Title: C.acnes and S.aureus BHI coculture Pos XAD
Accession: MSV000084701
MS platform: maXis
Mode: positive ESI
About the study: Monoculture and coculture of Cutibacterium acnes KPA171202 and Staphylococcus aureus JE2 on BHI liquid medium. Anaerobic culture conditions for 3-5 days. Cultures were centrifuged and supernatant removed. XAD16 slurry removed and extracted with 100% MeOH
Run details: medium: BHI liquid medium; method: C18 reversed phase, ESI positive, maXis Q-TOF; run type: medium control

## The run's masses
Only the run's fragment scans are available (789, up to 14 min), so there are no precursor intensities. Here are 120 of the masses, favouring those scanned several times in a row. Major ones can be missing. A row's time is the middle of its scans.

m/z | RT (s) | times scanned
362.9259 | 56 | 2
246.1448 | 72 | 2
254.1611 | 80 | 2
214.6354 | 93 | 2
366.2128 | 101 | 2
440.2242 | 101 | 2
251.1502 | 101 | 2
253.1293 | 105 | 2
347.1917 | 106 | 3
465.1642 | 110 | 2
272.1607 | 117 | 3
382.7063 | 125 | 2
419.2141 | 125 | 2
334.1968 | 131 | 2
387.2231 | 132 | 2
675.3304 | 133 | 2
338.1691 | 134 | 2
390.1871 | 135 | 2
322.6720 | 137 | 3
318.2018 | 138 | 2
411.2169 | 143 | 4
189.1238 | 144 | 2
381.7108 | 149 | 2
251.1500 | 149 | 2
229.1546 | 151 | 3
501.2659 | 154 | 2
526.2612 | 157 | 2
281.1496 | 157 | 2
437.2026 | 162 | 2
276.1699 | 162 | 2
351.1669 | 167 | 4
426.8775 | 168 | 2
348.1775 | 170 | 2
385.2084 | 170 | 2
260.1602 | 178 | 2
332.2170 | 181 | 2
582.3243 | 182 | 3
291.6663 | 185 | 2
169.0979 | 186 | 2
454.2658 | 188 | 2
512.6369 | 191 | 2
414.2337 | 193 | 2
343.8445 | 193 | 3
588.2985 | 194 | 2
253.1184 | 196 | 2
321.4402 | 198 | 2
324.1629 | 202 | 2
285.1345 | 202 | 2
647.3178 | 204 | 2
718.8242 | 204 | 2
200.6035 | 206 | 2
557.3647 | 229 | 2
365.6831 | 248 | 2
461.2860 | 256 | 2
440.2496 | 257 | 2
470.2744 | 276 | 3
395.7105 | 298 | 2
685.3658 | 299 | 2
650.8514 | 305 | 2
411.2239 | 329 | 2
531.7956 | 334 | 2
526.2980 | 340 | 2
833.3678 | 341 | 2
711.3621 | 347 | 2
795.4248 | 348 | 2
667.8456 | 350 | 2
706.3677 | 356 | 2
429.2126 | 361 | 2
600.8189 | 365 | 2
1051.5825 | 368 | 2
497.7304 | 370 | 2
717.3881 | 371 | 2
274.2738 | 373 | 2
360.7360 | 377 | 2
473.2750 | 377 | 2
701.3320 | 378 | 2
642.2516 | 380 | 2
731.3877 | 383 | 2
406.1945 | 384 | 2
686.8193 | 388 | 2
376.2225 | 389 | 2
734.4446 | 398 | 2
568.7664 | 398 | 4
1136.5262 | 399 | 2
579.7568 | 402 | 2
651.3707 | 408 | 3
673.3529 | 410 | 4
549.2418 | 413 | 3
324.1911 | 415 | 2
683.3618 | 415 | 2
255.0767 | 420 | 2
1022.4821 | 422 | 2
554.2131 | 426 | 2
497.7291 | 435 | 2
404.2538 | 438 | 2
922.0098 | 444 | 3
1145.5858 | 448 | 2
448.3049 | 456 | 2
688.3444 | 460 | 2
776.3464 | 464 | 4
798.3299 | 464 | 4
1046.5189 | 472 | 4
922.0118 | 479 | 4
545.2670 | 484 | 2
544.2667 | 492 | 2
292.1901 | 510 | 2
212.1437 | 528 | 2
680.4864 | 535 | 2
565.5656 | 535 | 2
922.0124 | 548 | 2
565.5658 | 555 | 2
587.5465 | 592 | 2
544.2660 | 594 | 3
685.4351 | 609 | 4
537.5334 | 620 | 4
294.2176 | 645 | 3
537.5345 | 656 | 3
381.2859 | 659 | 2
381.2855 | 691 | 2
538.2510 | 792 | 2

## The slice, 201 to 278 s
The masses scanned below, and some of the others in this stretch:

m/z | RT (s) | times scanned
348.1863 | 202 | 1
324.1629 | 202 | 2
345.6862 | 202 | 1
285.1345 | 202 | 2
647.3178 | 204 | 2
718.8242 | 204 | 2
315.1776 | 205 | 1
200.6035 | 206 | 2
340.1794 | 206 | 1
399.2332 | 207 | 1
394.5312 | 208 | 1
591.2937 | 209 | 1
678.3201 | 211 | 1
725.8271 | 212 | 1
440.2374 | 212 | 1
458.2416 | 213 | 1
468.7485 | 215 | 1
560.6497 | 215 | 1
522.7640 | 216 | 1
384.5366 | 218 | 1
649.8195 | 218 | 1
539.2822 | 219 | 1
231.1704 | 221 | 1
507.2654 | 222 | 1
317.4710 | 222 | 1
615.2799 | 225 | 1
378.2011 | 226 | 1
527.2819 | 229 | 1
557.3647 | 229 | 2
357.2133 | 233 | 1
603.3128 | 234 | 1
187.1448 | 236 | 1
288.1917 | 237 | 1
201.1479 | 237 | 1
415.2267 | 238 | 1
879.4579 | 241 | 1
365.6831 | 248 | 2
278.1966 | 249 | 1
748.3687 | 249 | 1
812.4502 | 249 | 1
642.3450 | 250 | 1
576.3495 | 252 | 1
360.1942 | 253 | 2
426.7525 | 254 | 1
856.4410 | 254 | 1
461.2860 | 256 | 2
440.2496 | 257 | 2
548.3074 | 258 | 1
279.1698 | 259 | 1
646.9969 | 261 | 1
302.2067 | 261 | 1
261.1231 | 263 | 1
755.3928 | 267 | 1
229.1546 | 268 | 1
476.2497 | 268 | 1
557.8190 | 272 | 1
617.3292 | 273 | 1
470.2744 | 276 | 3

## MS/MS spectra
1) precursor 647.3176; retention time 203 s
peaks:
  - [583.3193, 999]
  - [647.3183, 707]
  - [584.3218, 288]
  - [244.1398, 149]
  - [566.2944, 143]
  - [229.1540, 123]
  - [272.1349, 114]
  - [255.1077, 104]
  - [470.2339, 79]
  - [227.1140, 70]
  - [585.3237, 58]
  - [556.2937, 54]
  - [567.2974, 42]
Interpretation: Tentative composition C26H47N8O9S+. (p = 0.87).
Fragment ions: 255.1077 C9H19O8+; 556.2937 C24H42N7O6S+; 566.2944 C25H40N7O8+; 583.3193 C25H43N8O8+; 647.3183 C26H47N8O9S+ (precursor)

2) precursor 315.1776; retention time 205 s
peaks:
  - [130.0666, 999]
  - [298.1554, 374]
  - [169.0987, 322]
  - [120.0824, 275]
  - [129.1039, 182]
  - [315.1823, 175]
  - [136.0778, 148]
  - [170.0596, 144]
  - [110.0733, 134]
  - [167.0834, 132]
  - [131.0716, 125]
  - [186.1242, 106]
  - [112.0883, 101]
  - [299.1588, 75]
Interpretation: Unknown.

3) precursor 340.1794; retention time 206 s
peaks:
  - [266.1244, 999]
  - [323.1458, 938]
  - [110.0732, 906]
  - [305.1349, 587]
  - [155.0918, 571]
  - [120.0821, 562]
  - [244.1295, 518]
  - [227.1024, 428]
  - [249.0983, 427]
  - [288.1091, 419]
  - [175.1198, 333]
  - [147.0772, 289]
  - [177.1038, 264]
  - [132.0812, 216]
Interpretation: By mass alone: 132.0812 C9H10N+.

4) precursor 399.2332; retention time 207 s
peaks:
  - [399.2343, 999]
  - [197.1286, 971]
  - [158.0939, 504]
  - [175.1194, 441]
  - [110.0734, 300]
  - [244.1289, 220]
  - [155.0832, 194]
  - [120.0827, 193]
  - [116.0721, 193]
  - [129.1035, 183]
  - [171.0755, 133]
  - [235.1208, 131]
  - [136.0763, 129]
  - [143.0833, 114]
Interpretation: Tentatively Pyroglutamylisoleucylarginine, CCC(C)C(NC(=O)C1CCC(=O)N1)C(=O)NC(CCCN=C(N)N)C(=O)O or a related isomer (C17H30N6O5, [M+H]+). (p = 0.51).
Fragment ions: 129.1035 C6H13N2O+; 136.0763 C8H10NO+; 171.0755 C5H9N5O2+•; 175.1194 C6H15N4O2+; 197.1286 C10H17N2O2+; 399.2343 C17H31N6O5+ (precursor)

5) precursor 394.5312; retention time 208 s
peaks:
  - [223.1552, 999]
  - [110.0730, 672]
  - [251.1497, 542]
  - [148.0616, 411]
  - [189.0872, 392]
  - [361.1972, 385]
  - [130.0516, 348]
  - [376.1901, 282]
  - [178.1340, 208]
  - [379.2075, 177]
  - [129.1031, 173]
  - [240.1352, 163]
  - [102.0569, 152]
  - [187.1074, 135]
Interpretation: By mass alone: 129.1031 C6H13N2O+.

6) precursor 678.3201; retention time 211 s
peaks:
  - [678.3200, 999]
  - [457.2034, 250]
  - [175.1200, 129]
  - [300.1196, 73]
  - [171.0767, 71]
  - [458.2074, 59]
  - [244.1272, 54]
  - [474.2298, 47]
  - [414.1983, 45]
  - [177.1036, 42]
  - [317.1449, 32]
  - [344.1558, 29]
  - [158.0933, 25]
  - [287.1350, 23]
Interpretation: By mass alone: 171.0767 C7H11N2O3+.

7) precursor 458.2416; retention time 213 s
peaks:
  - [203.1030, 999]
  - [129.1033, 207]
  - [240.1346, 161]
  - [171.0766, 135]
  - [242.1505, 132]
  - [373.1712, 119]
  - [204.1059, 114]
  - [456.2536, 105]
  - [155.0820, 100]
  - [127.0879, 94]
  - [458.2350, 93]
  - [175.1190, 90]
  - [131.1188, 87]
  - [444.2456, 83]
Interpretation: By mass alone: 171.0766 C7H11N2O3+, 155.0820 C7H11N2O2+, 131.1188 C6H15N2O+, 129.1033 C6H13N2O+.

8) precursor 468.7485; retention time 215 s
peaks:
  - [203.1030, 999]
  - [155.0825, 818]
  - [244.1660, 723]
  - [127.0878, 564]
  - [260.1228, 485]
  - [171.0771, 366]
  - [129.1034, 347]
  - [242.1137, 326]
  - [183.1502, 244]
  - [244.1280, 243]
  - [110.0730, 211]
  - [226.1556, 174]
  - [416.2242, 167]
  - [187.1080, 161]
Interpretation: By mass alone: 171.0771 C7H11N2O3+, 129.1034 C6H13N2O+, 127.0878 C6H11N2O+.

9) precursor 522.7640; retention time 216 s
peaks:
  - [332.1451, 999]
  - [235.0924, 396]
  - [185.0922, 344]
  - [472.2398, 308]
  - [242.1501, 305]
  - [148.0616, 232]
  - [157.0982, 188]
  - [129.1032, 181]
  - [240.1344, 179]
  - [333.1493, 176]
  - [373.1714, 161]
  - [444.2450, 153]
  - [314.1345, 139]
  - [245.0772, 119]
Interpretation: By mass alone: 129.1032 C6H13N2O+.

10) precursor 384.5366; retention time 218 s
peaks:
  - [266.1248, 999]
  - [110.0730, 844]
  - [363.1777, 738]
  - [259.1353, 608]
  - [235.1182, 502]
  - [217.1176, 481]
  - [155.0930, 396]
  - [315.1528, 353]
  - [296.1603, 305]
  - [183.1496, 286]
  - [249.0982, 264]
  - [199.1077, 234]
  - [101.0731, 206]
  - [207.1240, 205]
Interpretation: By mass alone: 155.0930 C6H11N4O+.

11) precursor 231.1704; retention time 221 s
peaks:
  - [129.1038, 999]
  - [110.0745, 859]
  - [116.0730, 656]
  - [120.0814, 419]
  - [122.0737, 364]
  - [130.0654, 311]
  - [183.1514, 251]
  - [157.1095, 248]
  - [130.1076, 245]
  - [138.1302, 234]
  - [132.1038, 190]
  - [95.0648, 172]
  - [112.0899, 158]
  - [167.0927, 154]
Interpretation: Tentative composition C11H23N2O3+. This scan alone may not settle the call. Much of the strong signal is not assigned to this ion.

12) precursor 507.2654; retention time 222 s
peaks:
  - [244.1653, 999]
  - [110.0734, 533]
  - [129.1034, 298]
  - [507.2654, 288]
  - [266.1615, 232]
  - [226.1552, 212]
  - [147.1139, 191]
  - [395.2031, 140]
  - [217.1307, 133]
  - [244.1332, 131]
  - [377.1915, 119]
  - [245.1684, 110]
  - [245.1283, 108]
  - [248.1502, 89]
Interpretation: By mass alone: 129.1034 C6H13N2O+. Tentative formulas, best first: C21H39N4O10+, score 0.09.

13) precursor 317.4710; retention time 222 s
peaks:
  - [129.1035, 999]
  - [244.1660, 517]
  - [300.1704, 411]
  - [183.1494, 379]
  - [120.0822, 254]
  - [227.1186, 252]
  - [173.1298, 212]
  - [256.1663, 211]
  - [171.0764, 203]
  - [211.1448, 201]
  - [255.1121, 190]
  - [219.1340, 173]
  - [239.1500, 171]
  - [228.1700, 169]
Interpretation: Unknown.

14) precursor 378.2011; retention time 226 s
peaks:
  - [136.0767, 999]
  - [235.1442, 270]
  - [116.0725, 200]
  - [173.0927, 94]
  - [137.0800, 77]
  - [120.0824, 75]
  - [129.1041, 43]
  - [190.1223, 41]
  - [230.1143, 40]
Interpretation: Likely Tyr-Val-Pro, CC(C)C(NC(=O)C(N)Cc1ccc(O)cc1)C(=O)N1CCCC1C(=O)O or a close isomer (C19H27N3O5, [M+H]+). (p = 0.77). Class: Carboxylic acids and derivatives.
Fragment ions: 136.0767 C8H10NO+; 173.0927 C7H13N2O3+; 230.1143 C9H16N3O4+; 235.1442 C13H19N2O2+

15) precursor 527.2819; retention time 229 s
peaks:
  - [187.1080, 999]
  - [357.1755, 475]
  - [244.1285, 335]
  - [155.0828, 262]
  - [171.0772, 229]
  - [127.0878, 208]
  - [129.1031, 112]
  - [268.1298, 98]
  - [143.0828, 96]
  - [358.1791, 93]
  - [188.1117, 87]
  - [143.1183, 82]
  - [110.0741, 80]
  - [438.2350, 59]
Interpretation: Likely formula C23H38N6O8 ([M+H]+, ion C23H39N6O8+). (p = 0.77).
Fragment ions: 127.0878 C6H11N2O+; 129.1031 C6H13N2O+; 143.0828 C6H11N2O2+; 143.1183 C7H15N2O+; 155.0828 C7H11N2O2+; 171.0772 C7H11N2O3+; 187.1080 C8H15N2O3+; 244.1285 C8H16N6O3+•; 268.1298 C12H18N3O4+; 357.1755 C10H25N6O8+; 438.2350 C20H32N5O6+

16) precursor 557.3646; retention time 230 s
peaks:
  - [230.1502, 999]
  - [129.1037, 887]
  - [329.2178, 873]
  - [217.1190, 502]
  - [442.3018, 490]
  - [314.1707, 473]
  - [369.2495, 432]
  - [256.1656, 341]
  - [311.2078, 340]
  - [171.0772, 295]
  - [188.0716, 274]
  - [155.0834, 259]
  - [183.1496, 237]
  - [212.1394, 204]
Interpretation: Tentatively CCC(C)C(NC(=O)C(NC(=O)C(CCCCN)NC(=O)C(N)C(C)O)C(C)C)C(=O)N1CCCC1C(=O)O or a related isomer (C26H48N6O7, [M+H]+). (p = 0.52).
Fragment ions: 171.0772 C7H11N2O3+; 183.1496 C10H19N2O+; 188.0716 C11H10NO2+; 212.1394 C10H18N3O2+; 217.1190 C9H17N2O4+; 230.1502 C10H20N3O3+; 256.1656 C12H22N3O3+; 329.2178 C15H29N4O4+; 369.2495 C18H33N4O4+; 442.3018 C21H40N5O5+
Chance of each structure for C26H48N6O7 [M+H]+: 0.35 CCC(C)C(NC(=O)C(NC(=O)C(CCCCN)NC(=O)C(N)C(C)O)C(C)C)C(=O)N1CCCC1C(=O)O; 0.65 not listed

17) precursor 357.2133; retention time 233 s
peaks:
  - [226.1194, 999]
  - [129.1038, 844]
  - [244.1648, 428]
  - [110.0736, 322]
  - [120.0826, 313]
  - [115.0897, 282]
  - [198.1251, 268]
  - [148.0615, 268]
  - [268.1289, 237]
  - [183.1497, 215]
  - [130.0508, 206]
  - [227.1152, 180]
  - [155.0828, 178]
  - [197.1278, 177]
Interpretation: Likely formula C16H28N4O5 ([M+H]+, ion C16H29N4O5+). (p = 0.81).
Fragment ions: 130.0508 C5H8NO3+; 148.0615 C5H10NO4+; 155.0828 C7H11N2O2+; 183.1497 C10H19N2O+; 198.1251 C9H16N3O2+; 226.1194 C10H16N3O3+; 227.1152 C9H15N4O3+; 268.1289 C12H18N3O4+

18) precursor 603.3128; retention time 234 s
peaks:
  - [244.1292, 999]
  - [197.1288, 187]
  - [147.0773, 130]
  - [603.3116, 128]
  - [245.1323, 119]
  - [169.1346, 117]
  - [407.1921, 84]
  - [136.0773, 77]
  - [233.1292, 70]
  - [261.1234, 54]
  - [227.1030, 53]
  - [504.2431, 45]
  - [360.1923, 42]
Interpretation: Likely CC(C)C(N)C(=O)N1CCCC1C(=O)NC(Cc1ccc(O)cc1)C(=O)N1CCCC1C(=O)NC(CCC(N)=O)C(=O)O or a close isomer (C29H42N6O8, [M+H]+). (p = 0.77). Class: Polypeptides.
Fragment ions: 147.0773 C5H11N2O3+; 169.1346 C9H17N2O+; 197.1288 C10H17N2O2+; 227.1030 C10H15N2O4+; 233.1292 C13H17N2O2+; 244.1292 C10H18N3O4+; 261.1234 C14H17N2O3+; 360.1923 C19H26N3O4+; 407.1921 C19H27N4O6+; 603.3116 C29H43N6O8+ (precursor)

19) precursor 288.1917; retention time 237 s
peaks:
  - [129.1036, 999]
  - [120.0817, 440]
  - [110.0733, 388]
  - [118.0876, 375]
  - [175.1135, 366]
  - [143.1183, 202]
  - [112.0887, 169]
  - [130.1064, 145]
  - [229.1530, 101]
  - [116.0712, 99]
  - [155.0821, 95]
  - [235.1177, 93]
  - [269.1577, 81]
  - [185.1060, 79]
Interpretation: By mass alone: 155.0821 C7H11N2O2+, 116.0712 C5H10NO2+.

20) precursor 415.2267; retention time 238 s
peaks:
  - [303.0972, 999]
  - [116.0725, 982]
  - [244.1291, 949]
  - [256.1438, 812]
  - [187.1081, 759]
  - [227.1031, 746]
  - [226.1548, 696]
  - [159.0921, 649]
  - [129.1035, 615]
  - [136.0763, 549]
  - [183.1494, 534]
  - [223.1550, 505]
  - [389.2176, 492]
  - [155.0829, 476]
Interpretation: By mass alone: 159.0921 C10H11N2+, 136.0763 C8H10NO+, 129.1035 C6H13N2O+.

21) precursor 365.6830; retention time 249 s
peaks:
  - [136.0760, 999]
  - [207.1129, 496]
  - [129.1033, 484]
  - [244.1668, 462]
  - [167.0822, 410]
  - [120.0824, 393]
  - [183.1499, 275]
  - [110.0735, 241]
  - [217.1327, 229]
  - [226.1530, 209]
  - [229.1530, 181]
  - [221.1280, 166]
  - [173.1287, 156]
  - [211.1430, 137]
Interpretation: By mass alone: 129.1033 C6H13N2O+.

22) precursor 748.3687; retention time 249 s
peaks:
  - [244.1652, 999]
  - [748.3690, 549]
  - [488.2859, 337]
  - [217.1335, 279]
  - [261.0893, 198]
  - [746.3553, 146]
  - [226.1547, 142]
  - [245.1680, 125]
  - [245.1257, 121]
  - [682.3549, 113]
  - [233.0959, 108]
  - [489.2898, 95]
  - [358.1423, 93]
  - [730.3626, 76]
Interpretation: Likely CSCCC(NC(=O)C(N)CCC(=O)O)C(=O)N1CCCC1C(=O)NC(Cc1ccccc1)C(=O)N1CCCC1C(=O)NC(CCCCN)C(=O)O or a close isomer (C35H53N7O9S, [M+H]+). (p = 0.77). Class: Polypeptides.
Fragment ions: 217.1335 C13H17N2O+; 245.1257 C9H17N4O4+; 261.0893 C14H9N6+; 682.3549 C34H48N7O8+; 730.3626 C35H52N7O8S+; 748.3690 C35H54N7O9S+ (precursor)

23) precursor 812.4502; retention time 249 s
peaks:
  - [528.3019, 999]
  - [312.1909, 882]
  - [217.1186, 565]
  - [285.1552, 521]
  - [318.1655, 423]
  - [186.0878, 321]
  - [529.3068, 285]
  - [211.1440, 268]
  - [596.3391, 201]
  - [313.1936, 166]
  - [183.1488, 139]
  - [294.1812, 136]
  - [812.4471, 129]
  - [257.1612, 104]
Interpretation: Likely formula C36H61N9O12 ([M+H]+, ion C36H62N9O12+). (p = 0.80).
Fragment ions: 186.0878 C7H12N3O3+; 211.1440 C11H19N2O2+; 217.1186 C9H17N2O4+; 257.1612 C11H21N4O3+; 285.1552 C11H25O8+; 312.1909 C11H22N9O2+; 812.4471 C36H62N9O12+ (precursor)

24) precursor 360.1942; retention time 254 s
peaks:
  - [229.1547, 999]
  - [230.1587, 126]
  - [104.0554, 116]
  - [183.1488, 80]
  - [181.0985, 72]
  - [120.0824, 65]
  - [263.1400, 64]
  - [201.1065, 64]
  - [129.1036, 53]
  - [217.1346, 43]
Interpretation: Likely formula C16H29N3O4S ([M+H]+, ion C16H30N3O4S+). (p = 0.91).
Fragment ions: 129.1036 C6H13N2O+; 181.0985 C9H13N2O2+; 201.1065 C9H17N2OS+; 217.1346 C13H17N2O+; 229.1547 C11H21N2O3+; 263.1400 C14H19N2O3+
Chance of each structure for C16H29N3O4S [M+H]+: 0.26 Met-Pro-Ile, CCC(C)C(NC(=O)C1CCCN1C(=O)C(N)CCSC)C(=O)O; 0.21 Met-Pro-Leu, CSCCC(N)C(=O)N1CCCC1C(=O)NC(CC(C)C)C(=O)O; 0.53 not listed

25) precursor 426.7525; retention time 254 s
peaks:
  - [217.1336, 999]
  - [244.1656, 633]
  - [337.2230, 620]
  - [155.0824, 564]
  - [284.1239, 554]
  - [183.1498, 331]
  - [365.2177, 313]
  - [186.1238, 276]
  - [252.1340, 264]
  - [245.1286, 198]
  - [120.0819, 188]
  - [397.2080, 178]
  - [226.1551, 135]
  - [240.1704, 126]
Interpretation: By mass alone: 155.0824 C7H11N2O2+, 120.0819 C8H10N+.

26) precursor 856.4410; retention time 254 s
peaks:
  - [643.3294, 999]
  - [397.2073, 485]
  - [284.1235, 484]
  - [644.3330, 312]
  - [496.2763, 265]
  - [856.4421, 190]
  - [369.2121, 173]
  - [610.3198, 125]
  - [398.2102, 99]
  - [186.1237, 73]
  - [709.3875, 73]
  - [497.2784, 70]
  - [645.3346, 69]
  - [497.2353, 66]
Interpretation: Likely formula C37H61N9O14 ([M+H]+, ion C37H62N9O14+). (p = 0.85). Class: Carboxylic acids and derivatives.
Fragment ions: 186.1237 C8H16N3O2+; 856.4421 C37H62N9O14+ (precursor)
Chance of each structure for C37H61N9O14 [M+H]+: 0.07 CCC(C)C(NC(=O)C(CCC(=O)O)NC(=O)CNC(=O)C1CCCN1C(=O)C(NC(=O)C(N)CC(N)=O)C(C)C)C(=O)NC(C(=O)NC(CCC(=O)O)C(=O)O)C(C)C (in silico); 0.04 CC(C)CC(NC(=O)C(CCC(=O)O)NC(=O)CNC(=O)C1CCCN1C(=O)C(NC(=O)C(N)CC(N)=O)C(C)C)C(=O)NC(C(=O)NC(CCC(=O)O)C(=O)O)C(C)C (in silico); 0.89 not listed

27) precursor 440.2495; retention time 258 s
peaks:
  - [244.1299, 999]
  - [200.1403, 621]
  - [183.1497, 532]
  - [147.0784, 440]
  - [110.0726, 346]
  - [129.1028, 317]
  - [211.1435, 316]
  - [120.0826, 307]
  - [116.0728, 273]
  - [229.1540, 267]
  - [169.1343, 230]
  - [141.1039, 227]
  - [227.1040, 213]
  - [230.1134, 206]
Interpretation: Tentative composition C20H34N5O6+. (p = 0.51).
Fragment ions: 129.1028 C6H13N2O+; 169.1343 C9H17N2O+; 183.1497 C10H19N2O+; 200.1403 C9H18N3O2+; 211.1435 C9H17N5O+•; 227.1040 C10H15N2O4+; 230.1134 C9H16N3O4+; 244.1299 C10H18N3O4+

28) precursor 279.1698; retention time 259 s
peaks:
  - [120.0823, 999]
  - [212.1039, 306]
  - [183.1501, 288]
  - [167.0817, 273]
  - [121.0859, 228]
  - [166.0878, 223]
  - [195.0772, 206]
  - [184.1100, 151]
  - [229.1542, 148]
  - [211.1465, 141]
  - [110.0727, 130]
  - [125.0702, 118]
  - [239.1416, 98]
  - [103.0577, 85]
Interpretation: Likely formula C15H22N2O3 ([M+H]+, ion C15H23N2O3+).

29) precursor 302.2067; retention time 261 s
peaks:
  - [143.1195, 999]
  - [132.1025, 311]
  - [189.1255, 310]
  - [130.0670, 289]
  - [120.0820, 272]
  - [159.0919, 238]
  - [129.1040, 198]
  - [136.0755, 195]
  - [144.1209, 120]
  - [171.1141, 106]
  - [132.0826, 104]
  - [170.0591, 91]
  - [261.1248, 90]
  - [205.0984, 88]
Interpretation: The ion is C14H28N3O4+. This scan alone may not settle the call. Much of the strong signal is not assigned to this ion.

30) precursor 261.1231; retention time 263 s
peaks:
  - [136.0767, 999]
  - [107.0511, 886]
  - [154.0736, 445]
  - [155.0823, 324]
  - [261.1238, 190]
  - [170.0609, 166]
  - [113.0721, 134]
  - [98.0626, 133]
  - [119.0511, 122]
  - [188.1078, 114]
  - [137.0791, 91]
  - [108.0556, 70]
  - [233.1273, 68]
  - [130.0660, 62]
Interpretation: Likely cyclo(tyrosyl-prolyl), O=C1NC(Cc2ccc(O)cc2)C(=O)N2CCCC12 or a close isomer (C14H16N2O3, [M+H]+). (p = 0.83). Class: Carboxylic acids and derivatives.
Fragment ions: 113.0721 C5H9N2O+; 130.0660 C9H8N+; 136.0767 C8H10NO+; 154.0736 C7H10N2O2+•; 155.0823 C7H11N2O2+; 170.0609 C11H8NO+; 188.1078 C12H14NO+; 261.1238 C14H17N2O3+ (precursor)

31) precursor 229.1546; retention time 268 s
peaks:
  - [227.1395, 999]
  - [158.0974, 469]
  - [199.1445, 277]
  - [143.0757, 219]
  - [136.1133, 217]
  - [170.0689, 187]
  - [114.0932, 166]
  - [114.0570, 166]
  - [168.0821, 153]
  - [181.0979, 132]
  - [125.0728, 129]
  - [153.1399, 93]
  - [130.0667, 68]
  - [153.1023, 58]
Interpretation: Tentative composition C11H21N2O3+. The call may need more than this one scan.

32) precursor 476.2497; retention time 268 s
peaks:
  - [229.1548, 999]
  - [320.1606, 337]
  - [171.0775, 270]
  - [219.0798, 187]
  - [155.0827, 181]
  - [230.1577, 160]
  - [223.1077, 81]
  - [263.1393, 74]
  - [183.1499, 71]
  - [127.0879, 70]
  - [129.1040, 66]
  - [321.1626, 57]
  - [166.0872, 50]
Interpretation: Tentative composition C23H34N5O6+. (p = 0.51).
Fragment ions: 127.0879 C6H11N2O+; 155.0827 C7H11N2O2+; 166.0872 C9H12NO2+; 171.0775 C7H11N2O3+; 183.1499 C10H19N2O+; 219.0798 C14H9N3+•; 223.1077 C11H15N2O3+; 229.1548 C11H21N2O3+; 263.1393 C14H19N2O3+; 320.1606 C16H22N3O4+

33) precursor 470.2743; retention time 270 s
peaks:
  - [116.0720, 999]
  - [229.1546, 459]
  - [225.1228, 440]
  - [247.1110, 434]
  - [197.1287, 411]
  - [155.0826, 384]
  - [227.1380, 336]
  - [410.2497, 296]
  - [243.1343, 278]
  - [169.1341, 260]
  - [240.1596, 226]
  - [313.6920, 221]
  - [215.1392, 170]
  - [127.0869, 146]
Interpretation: By mass alone: 169.1341 C9H17N2O+, 127.0869 C6H11N2O+.

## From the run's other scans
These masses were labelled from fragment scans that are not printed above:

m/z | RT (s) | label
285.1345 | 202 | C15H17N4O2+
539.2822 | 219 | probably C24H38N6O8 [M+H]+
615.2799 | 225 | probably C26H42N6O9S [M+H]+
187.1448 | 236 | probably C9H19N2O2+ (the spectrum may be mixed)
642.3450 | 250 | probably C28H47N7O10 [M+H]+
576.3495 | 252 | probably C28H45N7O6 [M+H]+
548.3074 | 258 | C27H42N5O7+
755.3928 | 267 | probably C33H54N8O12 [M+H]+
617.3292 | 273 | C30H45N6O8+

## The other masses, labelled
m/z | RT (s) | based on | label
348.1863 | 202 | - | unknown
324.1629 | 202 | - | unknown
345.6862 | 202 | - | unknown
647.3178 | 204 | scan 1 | tentatively C26H47N8O9S+
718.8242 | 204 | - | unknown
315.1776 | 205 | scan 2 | unknown
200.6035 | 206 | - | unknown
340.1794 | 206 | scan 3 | unknown
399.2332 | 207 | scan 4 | tentatively Pyroglutamylisoleucylarginine or an isomer, C17H30N6O5 [M+H]+
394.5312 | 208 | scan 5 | unknown
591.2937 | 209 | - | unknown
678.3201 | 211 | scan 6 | unknown
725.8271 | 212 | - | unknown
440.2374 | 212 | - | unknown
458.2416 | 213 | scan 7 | unknown
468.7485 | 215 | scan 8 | unknown
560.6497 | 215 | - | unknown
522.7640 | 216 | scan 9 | unknown
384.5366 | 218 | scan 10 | unknown
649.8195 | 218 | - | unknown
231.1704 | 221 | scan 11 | tentatively C11H23N2O3+ (the spectrum may be mixed)
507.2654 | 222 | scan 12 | unknown
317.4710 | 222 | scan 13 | unknown
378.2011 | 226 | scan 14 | likely Tyr-Val-Pro or an isomer, C19H27N3O5 [M+H]+
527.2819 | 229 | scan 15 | probably C23H38N6O8 [M+H]+
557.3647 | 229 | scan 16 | tentatively CCC(C)C(NC(=O)C(NC(=O)C(CCCCN)NC(=O)C(N)C(C)O)C(C)C)C(=O)N1CCCC1C(=O)O or an isomer, C26H48N6O7 [M+H]+
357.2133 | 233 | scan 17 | probably C16H28N4O5 [M+H]+
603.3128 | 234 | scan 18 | likely CC(C)C(N)C(=O)N1CCCC1C(=O)NC(Cc1ccc(O)cc1)C(=O)N1CCCC1C(=O)NC(CCC(N)=O)C(=O)O or an isomer, C29H42N6O8 [M+H]+
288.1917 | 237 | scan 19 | unknown
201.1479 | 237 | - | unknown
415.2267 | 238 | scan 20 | unknown
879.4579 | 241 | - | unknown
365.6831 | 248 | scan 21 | unknown
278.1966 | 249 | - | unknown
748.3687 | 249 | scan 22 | likely CSCCC(NC(=O)C(N)CCC(=O)O)C(=O)N1CCCC1C(=O)NC(Cc1ccccc1)C(=O)N1CCCC1C(=O)NC(CCCCN)C(=O)O or an isomer, C35H53N7O9S [M+H]+
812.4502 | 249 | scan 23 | probably C36H61N9O12 [M+H]+
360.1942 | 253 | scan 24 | probably C16H29N3O4S [M+H]+
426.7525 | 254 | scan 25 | unknown
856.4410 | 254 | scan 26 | probably C37H61N9O14 [M+H]+
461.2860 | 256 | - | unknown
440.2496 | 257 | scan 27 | tentatively C20H34N5O6+
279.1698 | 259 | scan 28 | probably C15H22N2O3 [M+H]+
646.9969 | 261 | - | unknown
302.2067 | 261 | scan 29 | probably C14H28N3O4+ (the spectrum may be mixed)
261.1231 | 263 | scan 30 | likely cyclo(tyrosyl-prolyl) or an isomer, C14H16N2O3 [M+H]+
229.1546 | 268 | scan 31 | tentatively C11H21N2O3+
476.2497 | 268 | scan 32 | tentatively C23H34N5O6+
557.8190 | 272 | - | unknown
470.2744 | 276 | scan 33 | unknown